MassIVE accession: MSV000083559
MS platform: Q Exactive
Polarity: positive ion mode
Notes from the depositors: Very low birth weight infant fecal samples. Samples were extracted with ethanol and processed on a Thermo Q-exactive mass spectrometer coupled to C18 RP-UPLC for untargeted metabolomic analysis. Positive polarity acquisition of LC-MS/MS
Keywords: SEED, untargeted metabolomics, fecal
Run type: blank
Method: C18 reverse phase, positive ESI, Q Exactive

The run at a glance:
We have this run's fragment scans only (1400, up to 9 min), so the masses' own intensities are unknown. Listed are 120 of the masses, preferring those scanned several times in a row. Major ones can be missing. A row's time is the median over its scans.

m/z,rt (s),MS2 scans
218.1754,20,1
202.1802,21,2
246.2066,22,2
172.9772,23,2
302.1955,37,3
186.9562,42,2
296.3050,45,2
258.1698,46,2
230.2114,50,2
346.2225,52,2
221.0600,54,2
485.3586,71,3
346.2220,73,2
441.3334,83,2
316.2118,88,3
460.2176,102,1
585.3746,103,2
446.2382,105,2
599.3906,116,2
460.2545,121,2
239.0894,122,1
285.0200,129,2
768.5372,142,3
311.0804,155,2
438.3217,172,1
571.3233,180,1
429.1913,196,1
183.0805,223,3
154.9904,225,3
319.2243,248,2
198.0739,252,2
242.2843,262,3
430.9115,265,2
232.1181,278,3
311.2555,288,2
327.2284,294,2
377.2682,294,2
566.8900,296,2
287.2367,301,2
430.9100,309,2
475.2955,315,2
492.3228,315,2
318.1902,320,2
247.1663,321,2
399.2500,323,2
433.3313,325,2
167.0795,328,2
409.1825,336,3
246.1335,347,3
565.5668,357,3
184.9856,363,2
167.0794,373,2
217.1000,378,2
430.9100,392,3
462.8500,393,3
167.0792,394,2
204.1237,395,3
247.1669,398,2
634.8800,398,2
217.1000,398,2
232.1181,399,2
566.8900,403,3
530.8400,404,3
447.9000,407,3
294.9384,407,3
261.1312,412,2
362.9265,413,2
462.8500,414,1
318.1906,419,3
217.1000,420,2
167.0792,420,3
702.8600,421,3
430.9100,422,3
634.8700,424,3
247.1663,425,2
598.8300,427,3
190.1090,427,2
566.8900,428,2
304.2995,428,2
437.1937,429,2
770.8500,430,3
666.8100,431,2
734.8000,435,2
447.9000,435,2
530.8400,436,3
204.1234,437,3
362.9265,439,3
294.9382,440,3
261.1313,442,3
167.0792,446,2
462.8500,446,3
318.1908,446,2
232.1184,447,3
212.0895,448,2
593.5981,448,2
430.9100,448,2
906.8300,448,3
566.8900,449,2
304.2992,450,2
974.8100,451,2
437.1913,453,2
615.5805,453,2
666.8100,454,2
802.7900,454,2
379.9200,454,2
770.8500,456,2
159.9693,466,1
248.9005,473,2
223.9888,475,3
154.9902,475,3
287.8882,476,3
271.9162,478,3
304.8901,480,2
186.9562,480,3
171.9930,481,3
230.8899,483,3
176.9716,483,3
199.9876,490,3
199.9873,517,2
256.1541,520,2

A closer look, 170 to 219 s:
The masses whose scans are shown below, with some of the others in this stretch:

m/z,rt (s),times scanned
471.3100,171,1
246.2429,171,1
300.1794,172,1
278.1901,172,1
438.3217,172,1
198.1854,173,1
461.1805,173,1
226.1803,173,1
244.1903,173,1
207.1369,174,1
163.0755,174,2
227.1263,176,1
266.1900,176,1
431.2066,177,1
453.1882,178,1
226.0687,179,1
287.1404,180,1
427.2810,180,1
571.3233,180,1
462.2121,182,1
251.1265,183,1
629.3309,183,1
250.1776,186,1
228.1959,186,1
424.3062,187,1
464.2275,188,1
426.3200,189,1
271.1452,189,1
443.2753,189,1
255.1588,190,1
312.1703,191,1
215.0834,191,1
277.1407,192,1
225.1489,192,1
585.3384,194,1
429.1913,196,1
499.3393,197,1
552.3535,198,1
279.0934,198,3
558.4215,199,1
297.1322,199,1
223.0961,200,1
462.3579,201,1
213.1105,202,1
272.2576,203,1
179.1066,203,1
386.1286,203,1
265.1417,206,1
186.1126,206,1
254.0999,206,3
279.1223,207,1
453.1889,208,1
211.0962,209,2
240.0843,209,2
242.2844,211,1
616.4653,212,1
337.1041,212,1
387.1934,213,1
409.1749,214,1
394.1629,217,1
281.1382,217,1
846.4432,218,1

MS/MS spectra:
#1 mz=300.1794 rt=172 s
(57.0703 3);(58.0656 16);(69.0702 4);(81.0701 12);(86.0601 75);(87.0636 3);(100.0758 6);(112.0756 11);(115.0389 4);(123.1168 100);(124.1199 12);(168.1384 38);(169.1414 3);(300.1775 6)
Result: The ion is C15H26NO5+. Confidence 1.00.
Peak formulas, by exact mass: 58.0656 C3H8N+; 81.0701 C6H9+; 86.0601 C4H8NO+; 100.0758 C5H10NO+; 112.0756 C6H10NO+; 123.1168 C9H15+; 168.1384 C10H18NO+; 300.1775 C15H26NO5+ (precursor)

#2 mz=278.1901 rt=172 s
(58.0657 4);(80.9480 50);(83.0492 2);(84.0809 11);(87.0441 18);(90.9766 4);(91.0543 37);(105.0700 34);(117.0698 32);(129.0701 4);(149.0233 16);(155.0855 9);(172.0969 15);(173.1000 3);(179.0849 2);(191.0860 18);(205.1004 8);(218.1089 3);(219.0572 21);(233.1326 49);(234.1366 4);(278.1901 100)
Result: The ion is C20H24N+. Confidence 1.00. Likely class: Dibenzocycloheptenes.
Peak formulas, by exact mass: 58.0657 C3H8N+; 84.0809 C5H10N+; 91.0543 C7H7+; 105.0700 C8H9+; 117.0698 C9H9+; 129.0701 C10H9+; 155.0855 C12H11+; 179.0849 C14H11+ (C6H13N lost); 191.0860 C15H11+ (C5H13N lost); 205.1004 C16H13+ (C4H11N lost); 233.1326 C18H17+ (C2H7N lost); 278.1901 C20H24N+ (precursor)

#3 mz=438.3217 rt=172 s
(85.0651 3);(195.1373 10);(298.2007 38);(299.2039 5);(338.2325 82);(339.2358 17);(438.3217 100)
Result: Ranked ion formulas (unconfirmed): C25H44NO5+, score 0.74. Assuming C25H44NO5+: fragment formulas: 338.2325 C19H32NO4+, 298.2007 C16H28NO4+, 195.1373 C12H19O2+. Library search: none.

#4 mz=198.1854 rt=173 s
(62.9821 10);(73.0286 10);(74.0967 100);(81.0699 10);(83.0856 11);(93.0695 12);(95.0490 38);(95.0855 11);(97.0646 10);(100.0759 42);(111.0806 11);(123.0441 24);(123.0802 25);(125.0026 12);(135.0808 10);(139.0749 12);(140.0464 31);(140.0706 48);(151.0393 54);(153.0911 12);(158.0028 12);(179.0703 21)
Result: C12H24NO+; most likely C12H23NO as [M+H]+. No structure assigned.

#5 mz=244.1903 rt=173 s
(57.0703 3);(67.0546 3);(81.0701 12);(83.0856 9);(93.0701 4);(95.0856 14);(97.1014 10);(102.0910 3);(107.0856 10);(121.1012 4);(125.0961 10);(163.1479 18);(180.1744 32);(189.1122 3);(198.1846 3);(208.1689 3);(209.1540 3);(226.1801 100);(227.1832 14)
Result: C13H26NO3+; most likely C13H25NO3 as [M+H]+. No structure assigned. Confidence 0.95. Likely class: Fatty Acyls.
Peak formulas, by exact mass: 81.0701 C6H9+; 83.0856 C6H11+; 93.0701 C7H9+; 95.0856 C7H11+; 97.1014 C7H13+; 107.0856 C8H11+; 121.1012 C9H13+; 125.0961 C8H13O+; 163.1479 C12H19+; 180.1744 C12H22N+ (CH2O2 + H2O lost); 226.1801 C13H24NO2+ (H2O lost)
Candidates for C13H25NO3 [M+H]+, with the chance of each: 13-amino-13-oxotridecanoic acid, NC(=O)CCCCCCCCCCCC(=O)O (in silico): 21%; not listed: 79%

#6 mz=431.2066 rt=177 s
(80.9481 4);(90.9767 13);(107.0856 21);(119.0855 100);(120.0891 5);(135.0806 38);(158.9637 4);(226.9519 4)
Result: The ion is C24H31O7+. Confidence 0.98.
Peak formulas, by exact mass: 107.0856 C8H11+; 119.0855 C9H11+; 135.0806 C9H11O+

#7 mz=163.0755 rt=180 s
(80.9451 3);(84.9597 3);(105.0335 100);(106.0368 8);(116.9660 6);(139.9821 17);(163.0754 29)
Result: The ion is C10H11O2+. May be an in-source fragment. Confidence 1.00.
Peak formulas, by exact mass: 105.0335 C7H5O+ (C3H6O lost); 163.0754 C10H11O2+ (precursor)

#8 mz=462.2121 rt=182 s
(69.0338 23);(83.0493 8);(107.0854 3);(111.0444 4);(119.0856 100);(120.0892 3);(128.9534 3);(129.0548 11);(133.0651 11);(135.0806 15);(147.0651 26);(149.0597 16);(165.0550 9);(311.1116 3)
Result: C24H32NO8+; most likely C24H28O8 as [M+NH4]+. No structure assigned. Confidence 0.99.
Peak formulas, by exact mass: 69.0338 C4H5O+; 83.0493 C5H7O+; 119.0856 C9H11+; 129.0548 C6H9O3+; 133.0651 C9H9O+; 135.0806 C9H11O+; 147.0651 C6H11O4+; 149.0597 C9H9O2+; 165.0550 C9H9O3+

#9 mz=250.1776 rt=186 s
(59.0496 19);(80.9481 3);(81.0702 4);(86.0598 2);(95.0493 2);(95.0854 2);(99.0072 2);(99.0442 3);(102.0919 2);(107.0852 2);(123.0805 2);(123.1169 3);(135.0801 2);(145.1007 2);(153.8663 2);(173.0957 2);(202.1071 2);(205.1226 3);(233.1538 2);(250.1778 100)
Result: Tentatively 13-aminotridec-8-enoic acid, NCCCCC=CCCCCCCC(=O)O or a related isomer (C13H25NO2, [M+Na]+). Confidence 0.59. Likely class: Fatty Acyls. Another ion of the same compound would help confirm this.
Peak formulas, by exact mass: 59.0496 C3H7O+; 81.0702 C6H9+; 86.0598 C4H8NO+; 95.0493 C6H7O+; 95.0854 C7H11+; 99.0442 C5H7O2+; 102.0919 C5H12NO+; 107.0852 C8H11+; 123.0805 C8H11O+; 123.1169 C9H15+; 135.0801 C9H11O+; 145.1007 C11H13+; 250.1778 C13H25NNaO2+ (precursor)

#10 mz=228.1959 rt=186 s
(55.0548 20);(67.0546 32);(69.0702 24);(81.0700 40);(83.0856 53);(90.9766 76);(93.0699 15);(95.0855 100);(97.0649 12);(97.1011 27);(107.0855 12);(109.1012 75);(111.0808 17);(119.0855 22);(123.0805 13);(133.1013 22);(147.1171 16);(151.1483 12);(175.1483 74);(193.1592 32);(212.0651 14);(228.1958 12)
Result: Comes out with scan 9, and the two masses fit one molecule, C13H25NO2, as [M+Na]+ there and [M+H]+ here. The ion is then C13H26NO2+.
Peak formulas, by exact mass: 55.0548 C4H7+; 67.0546 C5H7+; 69.0702 C5H9+; 81.0700 C6H9+; 83.0856 C6H11+; 93.0699 C7H9+; 95.0855 C7H11+; 97.0649 C6H9O+; 97.1011 C7H13+; 107.0855 C8H11+; 109.1012 C8H13+; 111.0808 C7H11O+; 119.0855 C9H11+; 123.0805 C8H11O+; 133.1013 C10H13+; 147.1171 C11H15+; 151.1483 C11H19+ (C2H7NO2 lost); 175.1483 C13H19+ (2 H2O + NH3 lost); 193.1592 C13H21O+ (H2O + NH3 lost); 228.1958 C13H26NO2+ (precursor)

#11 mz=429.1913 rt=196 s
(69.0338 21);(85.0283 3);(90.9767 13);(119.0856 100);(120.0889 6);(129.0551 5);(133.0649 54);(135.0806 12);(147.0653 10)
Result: The ion is C24H29O7+. Confidence 0.94.
Peak formulas, by exact mass: 69.0338 C4H5O+; 119.0856 C9H11+; 129.0551 C6H9O3+; 133.0649 C9H9O+; 135.0806 C9H11O+; 147.0653 C6H11O4+

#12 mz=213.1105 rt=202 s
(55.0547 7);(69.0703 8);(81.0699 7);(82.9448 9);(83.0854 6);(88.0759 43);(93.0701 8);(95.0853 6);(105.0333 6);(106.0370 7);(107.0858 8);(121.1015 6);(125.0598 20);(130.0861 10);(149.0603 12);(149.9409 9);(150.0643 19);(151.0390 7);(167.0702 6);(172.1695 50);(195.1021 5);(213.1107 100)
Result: Ion formula probably C11H17O4+. This spectrum alone may not be enough to confirm it.

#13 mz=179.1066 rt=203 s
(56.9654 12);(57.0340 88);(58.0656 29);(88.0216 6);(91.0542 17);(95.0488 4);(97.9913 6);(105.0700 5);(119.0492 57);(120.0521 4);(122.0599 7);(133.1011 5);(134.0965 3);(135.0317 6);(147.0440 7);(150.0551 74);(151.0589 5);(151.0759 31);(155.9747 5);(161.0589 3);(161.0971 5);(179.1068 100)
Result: C11H15O2+; most likely C11H14O2 as [M+H]+. No structure assigned. Confidence 0.87.
Peak formulas, by exact mass: 57.0340 C3H5O+; 91.0542 C7H7+ (C4H8O2 lost); 105.0700 C8H9+ (C3H6O2 lost); 119.0492 C8H7O+ (C3H8O lost); 133.1011 C10H13+ (CH2O2 lost); 151.0759 C9H11O2+ (C2H4 lost); 161.0971 C11H13O+ (H2O lost); 179.1068 C11H15O2+ (precursor)
Candidates for C11H14O2 [M+H]+, with the chance of each: 1-(4-ethoxyphenyl)propan-1-one, CCOc1ccc(C(=O)CC)cc1: 18%; not listed: 82%

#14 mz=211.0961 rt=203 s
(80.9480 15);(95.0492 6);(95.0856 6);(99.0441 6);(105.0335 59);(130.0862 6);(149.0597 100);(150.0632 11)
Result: Tentatively 2-(2-Hydroxyethoxy)ethyl benzoate, O=C(OCCOCCO)c1ccccc1 or a related isomer (C11H14O4, [M+H]+). Confidence 0.52. Likely class: Benzene and substituted derivatives.
Peak formulas, by exact mass: 95.0492 C6H7O+; 95.0856 C7H11+; 99.0441 C5H7O2+; 105.0335 C7H5O+; 149.0597 C9H9O2+ (C2H6O2 lost)
Candidates for C11H14O4 [M+H]+, with the chance of each: 2-(2-Hydroxyethoxy)ethyl benzoate, O=C(OCCOCCO)c1ccccc1: 42%; not listed: 58%

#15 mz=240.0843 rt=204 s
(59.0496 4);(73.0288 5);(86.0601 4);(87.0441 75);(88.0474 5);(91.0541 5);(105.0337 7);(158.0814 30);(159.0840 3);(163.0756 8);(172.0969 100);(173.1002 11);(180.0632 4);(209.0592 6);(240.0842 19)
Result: C9H15NNaO5+; most likely C9H15NO5 as [M+Na]+. No structure assigned. Another ion of the same compound would help confirm this. Confidence 0.76.
Peak formulas, by exact mass: 59.0496 C3H7O+; 73.0288 C3H5O2+; 87.0441 C4H7O2+; 91.0541 C7H7+; 105.0337 C7H5O+; 158.0814 C7H12NO3+ (C2H3NaO2 lost); 172.0969 C8H14NO3+ (CHNaO2 lost); 240.0842 C9H15NNaO5+ (precursor)

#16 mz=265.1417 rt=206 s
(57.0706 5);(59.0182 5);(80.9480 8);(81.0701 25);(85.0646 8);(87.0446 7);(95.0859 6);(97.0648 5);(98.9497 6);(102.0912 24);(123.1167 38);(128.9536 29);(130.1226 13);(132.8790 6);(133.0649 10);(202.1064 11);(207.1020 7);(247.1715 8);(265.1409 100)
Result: Ion formula probably C13H22NaO4+. This scan alone may not settle the call.

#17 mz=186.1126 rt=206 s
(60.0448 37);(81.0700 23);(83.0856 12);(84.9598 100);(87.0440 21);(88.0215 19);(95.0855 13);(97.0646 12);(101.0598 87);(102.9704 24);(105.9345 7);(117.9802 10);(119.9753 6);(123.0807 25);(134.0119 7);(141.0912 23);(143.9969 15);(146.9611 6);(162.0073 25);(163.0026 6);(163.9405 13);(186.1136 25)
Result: C9H16NO3+; most likely C9H15NO3 as [M+H]+. No structure assigned. This scan alone may not settle the call. Confidence 0.71.
Peak formulas, by exact mass: 60.0448 C2H6NO+; 81.0700 C6H9+; 83.0856 C6H11+; 87.0440 C4H7O2+ (C5H9NO lost); 95.0855 C7H11+ (C2H5NO3 lost); 97.0646 C6H9O+ (C3H7NO2 lost); 101.0598 C5H9O2+ (C4H7NO lost); 123.0807 C8H11O+ (CH5NO2 lost); 141.0912 C8H13O2+ (CH3NO lost); 186.1136 C9H16NO3+ (precursor)

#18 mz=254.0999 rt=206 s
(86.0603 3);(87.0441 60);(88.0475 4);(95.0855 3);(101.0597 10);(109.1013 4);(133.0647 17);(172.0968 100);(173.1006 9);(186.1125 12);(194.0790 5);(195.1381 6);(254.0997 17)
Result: Tentatively 2-[acetyl(2-acetyloxyethyl)amino]ethyl acetate, CC(=O)OCCN(CCOC(C)=O)C(C)=O (C10H17NO5, [M+Na]+). Confidence 0.63. Likely class: Carboxylic acids and derivatives.
Peak formulas, by exact mass: 87.0441 C4H7O2+; 101.0597 C5H9O2+; 133.0647 C9H9O+; 172.0968 C8H14NO3+ (C2H3NaO2 lost); 186.1125 C9H16NO3+ (CHNaO2 lost); 194.0790 C8H13NNaO3+ (C2H4O2 lost); 254.0997 C10H17NNaO5+ (precursor)
Candidates for C10H17NO5 [M+Na]+, with the chance of each: 2-[acetyl(2-acetyloxyethyl)amino]ethyl acetate, CC(=O)OCCN(CCOC(C)=O)C(C)=O: 63%; not listed: 37%

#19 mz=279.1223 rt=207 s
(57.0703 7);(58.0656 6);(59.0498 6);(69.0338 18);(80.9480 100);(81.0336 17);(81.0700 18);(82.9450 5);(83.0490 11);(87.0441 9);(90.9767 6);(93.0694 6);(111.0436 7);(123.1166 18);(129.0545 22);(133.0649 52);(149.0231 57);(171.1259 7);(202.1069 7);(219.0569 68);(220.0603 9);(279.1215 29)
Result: Ion formula probably C15H19O5+. Confidence 0.78.
Peak formulas, by exact mass: 57.0703 C4H9+; 59.0498 C3H7O+; 69.0338 C4H5O+; 81.0336 C5H5O+; 81.0700 C6H9+; 83.0490 C5H7O+; 87.0441 C4H7O2+; 93.0694 C7H9+; 111.0436 C6H7O2+; 123.1166 C9H15+; 129.0545 C6H9O3+; 133.0649 C9H9O+; 149.0231 C8H5O3+; 279.1215 C15H19O5+ (precursor)

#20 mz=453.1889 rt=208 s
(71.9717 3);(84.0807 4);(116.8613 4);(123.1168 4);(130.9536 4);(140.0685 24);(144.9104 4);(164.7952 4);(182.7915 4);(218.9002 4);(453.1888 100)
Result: Ranked ion formulas (unconfirmed): C22H30KN4O4+, score 0.59. Top candidate: [M+K]+ of C22H30N4O4. Assuming C22H30KN4O4+: assigned product ions: 123.1168 C9H15+, 84.0807 C5H10N+. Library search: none.

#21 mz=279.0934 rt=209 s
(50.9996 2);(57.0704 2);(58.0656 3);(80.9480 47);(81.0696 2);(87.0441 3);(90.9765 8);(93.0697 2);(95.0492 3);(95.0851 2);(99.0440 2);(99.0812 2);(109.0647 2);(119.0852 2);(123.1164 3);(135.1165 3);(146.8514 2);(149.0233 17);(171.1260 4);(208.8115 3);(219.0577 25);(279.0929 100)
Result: The ion is C18H16OP+.

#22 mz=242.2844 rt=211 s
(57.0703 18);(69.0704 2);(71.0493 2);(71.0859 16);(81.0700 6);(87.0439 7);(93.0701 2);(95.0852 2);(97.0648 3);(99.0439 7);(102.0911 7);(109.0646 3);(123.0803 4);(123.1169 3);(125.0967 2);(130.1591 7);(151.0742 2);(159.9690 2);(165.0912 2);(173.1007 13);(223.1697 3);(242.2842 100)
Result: The ion is C16H36N+.

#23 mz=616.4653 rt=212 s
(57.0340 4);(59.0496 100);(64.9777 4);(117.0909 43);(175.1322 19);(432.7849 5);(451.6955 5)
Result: Likely PPG (10), CC(O)COC(C)COC(C)COC(C)COC(C)COC(C)COC(C)COC(C)COC(C)COC(C)CO (C30H62O11, [M+NH4]+). Confidence 0.81. Likely class: Organooxygen compounds.
Peak formulas, by exact mass: 59.0496 C3H7O+; 117.0909 C6H13O2+; 175.1322 C9H19O3+
Candidates for C30H62O11 [M+NH4]+, with the chance of each: PPG (10), CC(O)COC(C)COC(C)COC(C)COC(C)COC(C)COC(C)COC(C)COC(C)COC(C)CO: 81%; CC(O)COC(C)COC(C)COC(C)COC(C)COCC(C)OCC(C)OCC(C)OCC(C)OCC(C)O: 6%; not listed: 13%

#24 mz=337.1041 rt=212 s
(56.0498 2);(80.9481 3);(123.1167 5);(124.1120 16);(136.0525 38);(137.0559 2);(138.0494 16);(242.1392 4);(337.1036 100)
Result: Ion formula probably C18H18NaO5+. This scan alone may not settle the call.

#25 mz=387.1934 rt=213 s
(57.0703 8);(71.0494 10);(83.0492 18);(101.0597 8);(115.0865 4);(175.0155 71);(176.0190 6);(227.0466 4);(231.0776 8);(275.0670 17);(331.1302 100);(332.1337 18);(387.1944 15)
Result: Ion formula probably C21H27N2O5+. Confidence 0.75.
Peak formulas, by exact mass: 57.0703 C4H9+; 71.0494 C4H7O+; 83.0492 C5H7O+; 101.0597 C5H9O2+; 227.0466 C12H7N2O3+; 231.0776 C12H11N2O3+; 275.0670 C13H11N2O5+; 331.1302 C17H19N2O5+ (C4H8 lost); 387.1944 C21H27N2O5+ (precursor)

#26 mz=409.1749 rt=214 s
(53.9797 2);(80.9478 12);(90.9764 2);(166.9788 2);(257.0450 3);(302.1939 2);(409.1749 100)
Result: Ion formula probably C21H26N2NaO5+. Another ion of the same compound would help confirm this.

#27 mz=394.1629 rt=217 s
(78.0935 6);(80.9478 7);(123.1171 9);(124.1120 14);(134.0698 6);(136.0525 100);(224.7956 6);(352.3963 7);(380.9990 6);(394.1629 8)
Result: By mass alone: 124.1120 C8H14N+, 123.1171 C9H15+. Ranked ion formulas (unconfirmed): C21H25NNaO5+, score 0.09. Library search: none.

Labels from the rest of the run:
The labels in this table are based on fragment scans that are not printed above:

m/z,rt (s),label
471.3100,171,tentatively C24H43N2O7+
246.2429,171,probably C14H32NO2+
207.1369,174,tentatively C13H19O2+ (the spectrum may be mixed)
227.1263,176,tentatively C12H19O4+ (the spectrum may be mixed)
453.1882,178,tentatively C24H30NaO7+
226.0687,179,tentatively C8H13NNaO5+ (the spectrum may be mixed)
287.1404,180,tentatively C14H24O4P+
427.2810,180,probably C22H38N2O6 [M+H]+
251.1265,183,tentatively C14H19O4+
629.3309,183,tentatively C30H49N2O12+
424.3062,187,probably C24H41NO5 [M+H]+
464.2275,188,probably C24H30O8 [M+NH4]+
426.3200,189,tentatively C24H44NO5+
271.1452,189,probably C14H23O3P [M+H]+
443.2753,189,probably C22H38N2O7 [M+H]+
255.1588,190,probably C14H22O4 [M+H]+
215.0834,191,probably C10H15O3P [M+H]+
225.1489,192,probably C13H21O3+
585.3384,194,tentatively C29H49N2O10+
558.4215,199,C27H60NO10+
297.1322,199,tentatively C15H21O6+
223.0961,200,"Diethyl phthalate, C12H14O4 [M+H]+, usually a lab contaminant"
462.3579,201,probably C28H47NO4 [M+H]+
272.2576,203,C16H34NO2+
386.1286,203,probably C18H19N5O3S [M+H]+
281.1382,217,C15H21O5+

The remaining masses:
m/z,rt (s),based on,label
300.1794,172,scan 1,C15H26NO5+
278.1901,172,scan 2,C20H24N+
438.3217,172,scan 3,unlabelled
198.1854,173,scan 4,probably C12H23NO [M+H]+
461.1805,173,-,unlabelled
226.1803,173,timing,probably [M+H-H2O]+ of the molecule that gives 244.1903 (C13H25NO3)
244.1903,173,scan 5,probably C13H25NO3 [M+H]+
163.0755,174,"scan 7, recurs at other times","C10H11O2+ (perhaps background, or a peak's tail)"
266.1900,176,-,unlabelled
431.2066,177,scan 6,C24H31O7+
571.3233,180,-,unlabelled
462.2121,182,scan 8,probably C24H28O8 [M+NH4]+
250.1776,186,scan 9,"tentatively 13-aminotridec-8-enoic acid or an isomer, C13H25NO2 [M+Na]+"
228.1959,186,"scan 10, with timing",probably [M+H]+ of the molecule that gives 250.1776 (tentatively 13-aminotridec-8-enoic acid or an isomer)
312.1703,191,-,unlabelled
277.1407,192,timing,probably [M+Na]+ of the molecule that gives 255.1588 (C14H22O4)
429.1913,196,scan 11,C24H29O7+
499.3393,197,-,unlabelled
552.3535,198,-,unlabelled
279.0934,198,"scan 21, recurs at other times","probably C18H16OP+ (perhaps background, or a peak's tail)"
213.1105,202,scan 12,tentatively C11H17O4+
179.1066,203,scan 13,probably C11H14O2 [M+H]+
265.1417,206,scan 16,tentatively C13H22NaO4+
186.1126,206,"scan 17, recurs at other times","probably C9H15NO3 [M+H]+ (perhaps background, or a peak's tail)"
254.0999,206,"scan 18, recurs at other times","tentatively 2-[acetyl(2-acetyloxyethyl)amino]ethyl acetate, C10H17NO5 [M+Na]+, usually a lab contaminant (perhaps background, or a peak's tail)"
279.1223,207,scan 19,tentatively C15H19O5+
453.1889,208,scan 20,unlabelled
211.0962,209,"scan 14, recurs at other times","tentatively 2-(2-Hydroxyethoxy)ethyl benzoate or an isomer, C11H14O4 [M+H]+, usually a lab contaminant (perhaps background, or a peak's tail)"
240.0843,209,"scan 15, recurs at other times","probably C9H15NO5 [M+Na]+ (perhaps background, or a peak's tail)"
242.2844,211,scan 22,probably C16H36N+
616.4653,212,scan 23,"likely PPG (10), C30H62O11 [M+NH4]+, usually a lab contaminant"
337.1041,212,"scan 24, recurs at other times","tentatively C18H18NaO5+ (perhaps background, or a peak's tail)"
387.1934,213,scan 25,tentatively C21H27N2O5+
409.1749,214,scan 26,tentatively C21H26N2NaO5+
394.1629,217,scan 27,unlabelled
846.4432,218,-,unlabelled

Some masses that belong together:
- At 173 s, 2 masses probably come from one molecule, C13H25NO3: 244.1903 [M+H]+ and 226.1803 [M+H-H2O]+.
- At 186 s, 2 masses probably come from one molecule, tentatively 13-aminotridec-8-enoic acid or an isomer (C13H25NO2): 250.1776 [M+Na]+ and 228.1959 [M+H]+.
- At 190 s, 2 masses probably come from one molecule, C14H22O4: 255.1588 [M+H]+ and 277.1407 [M+Na]+.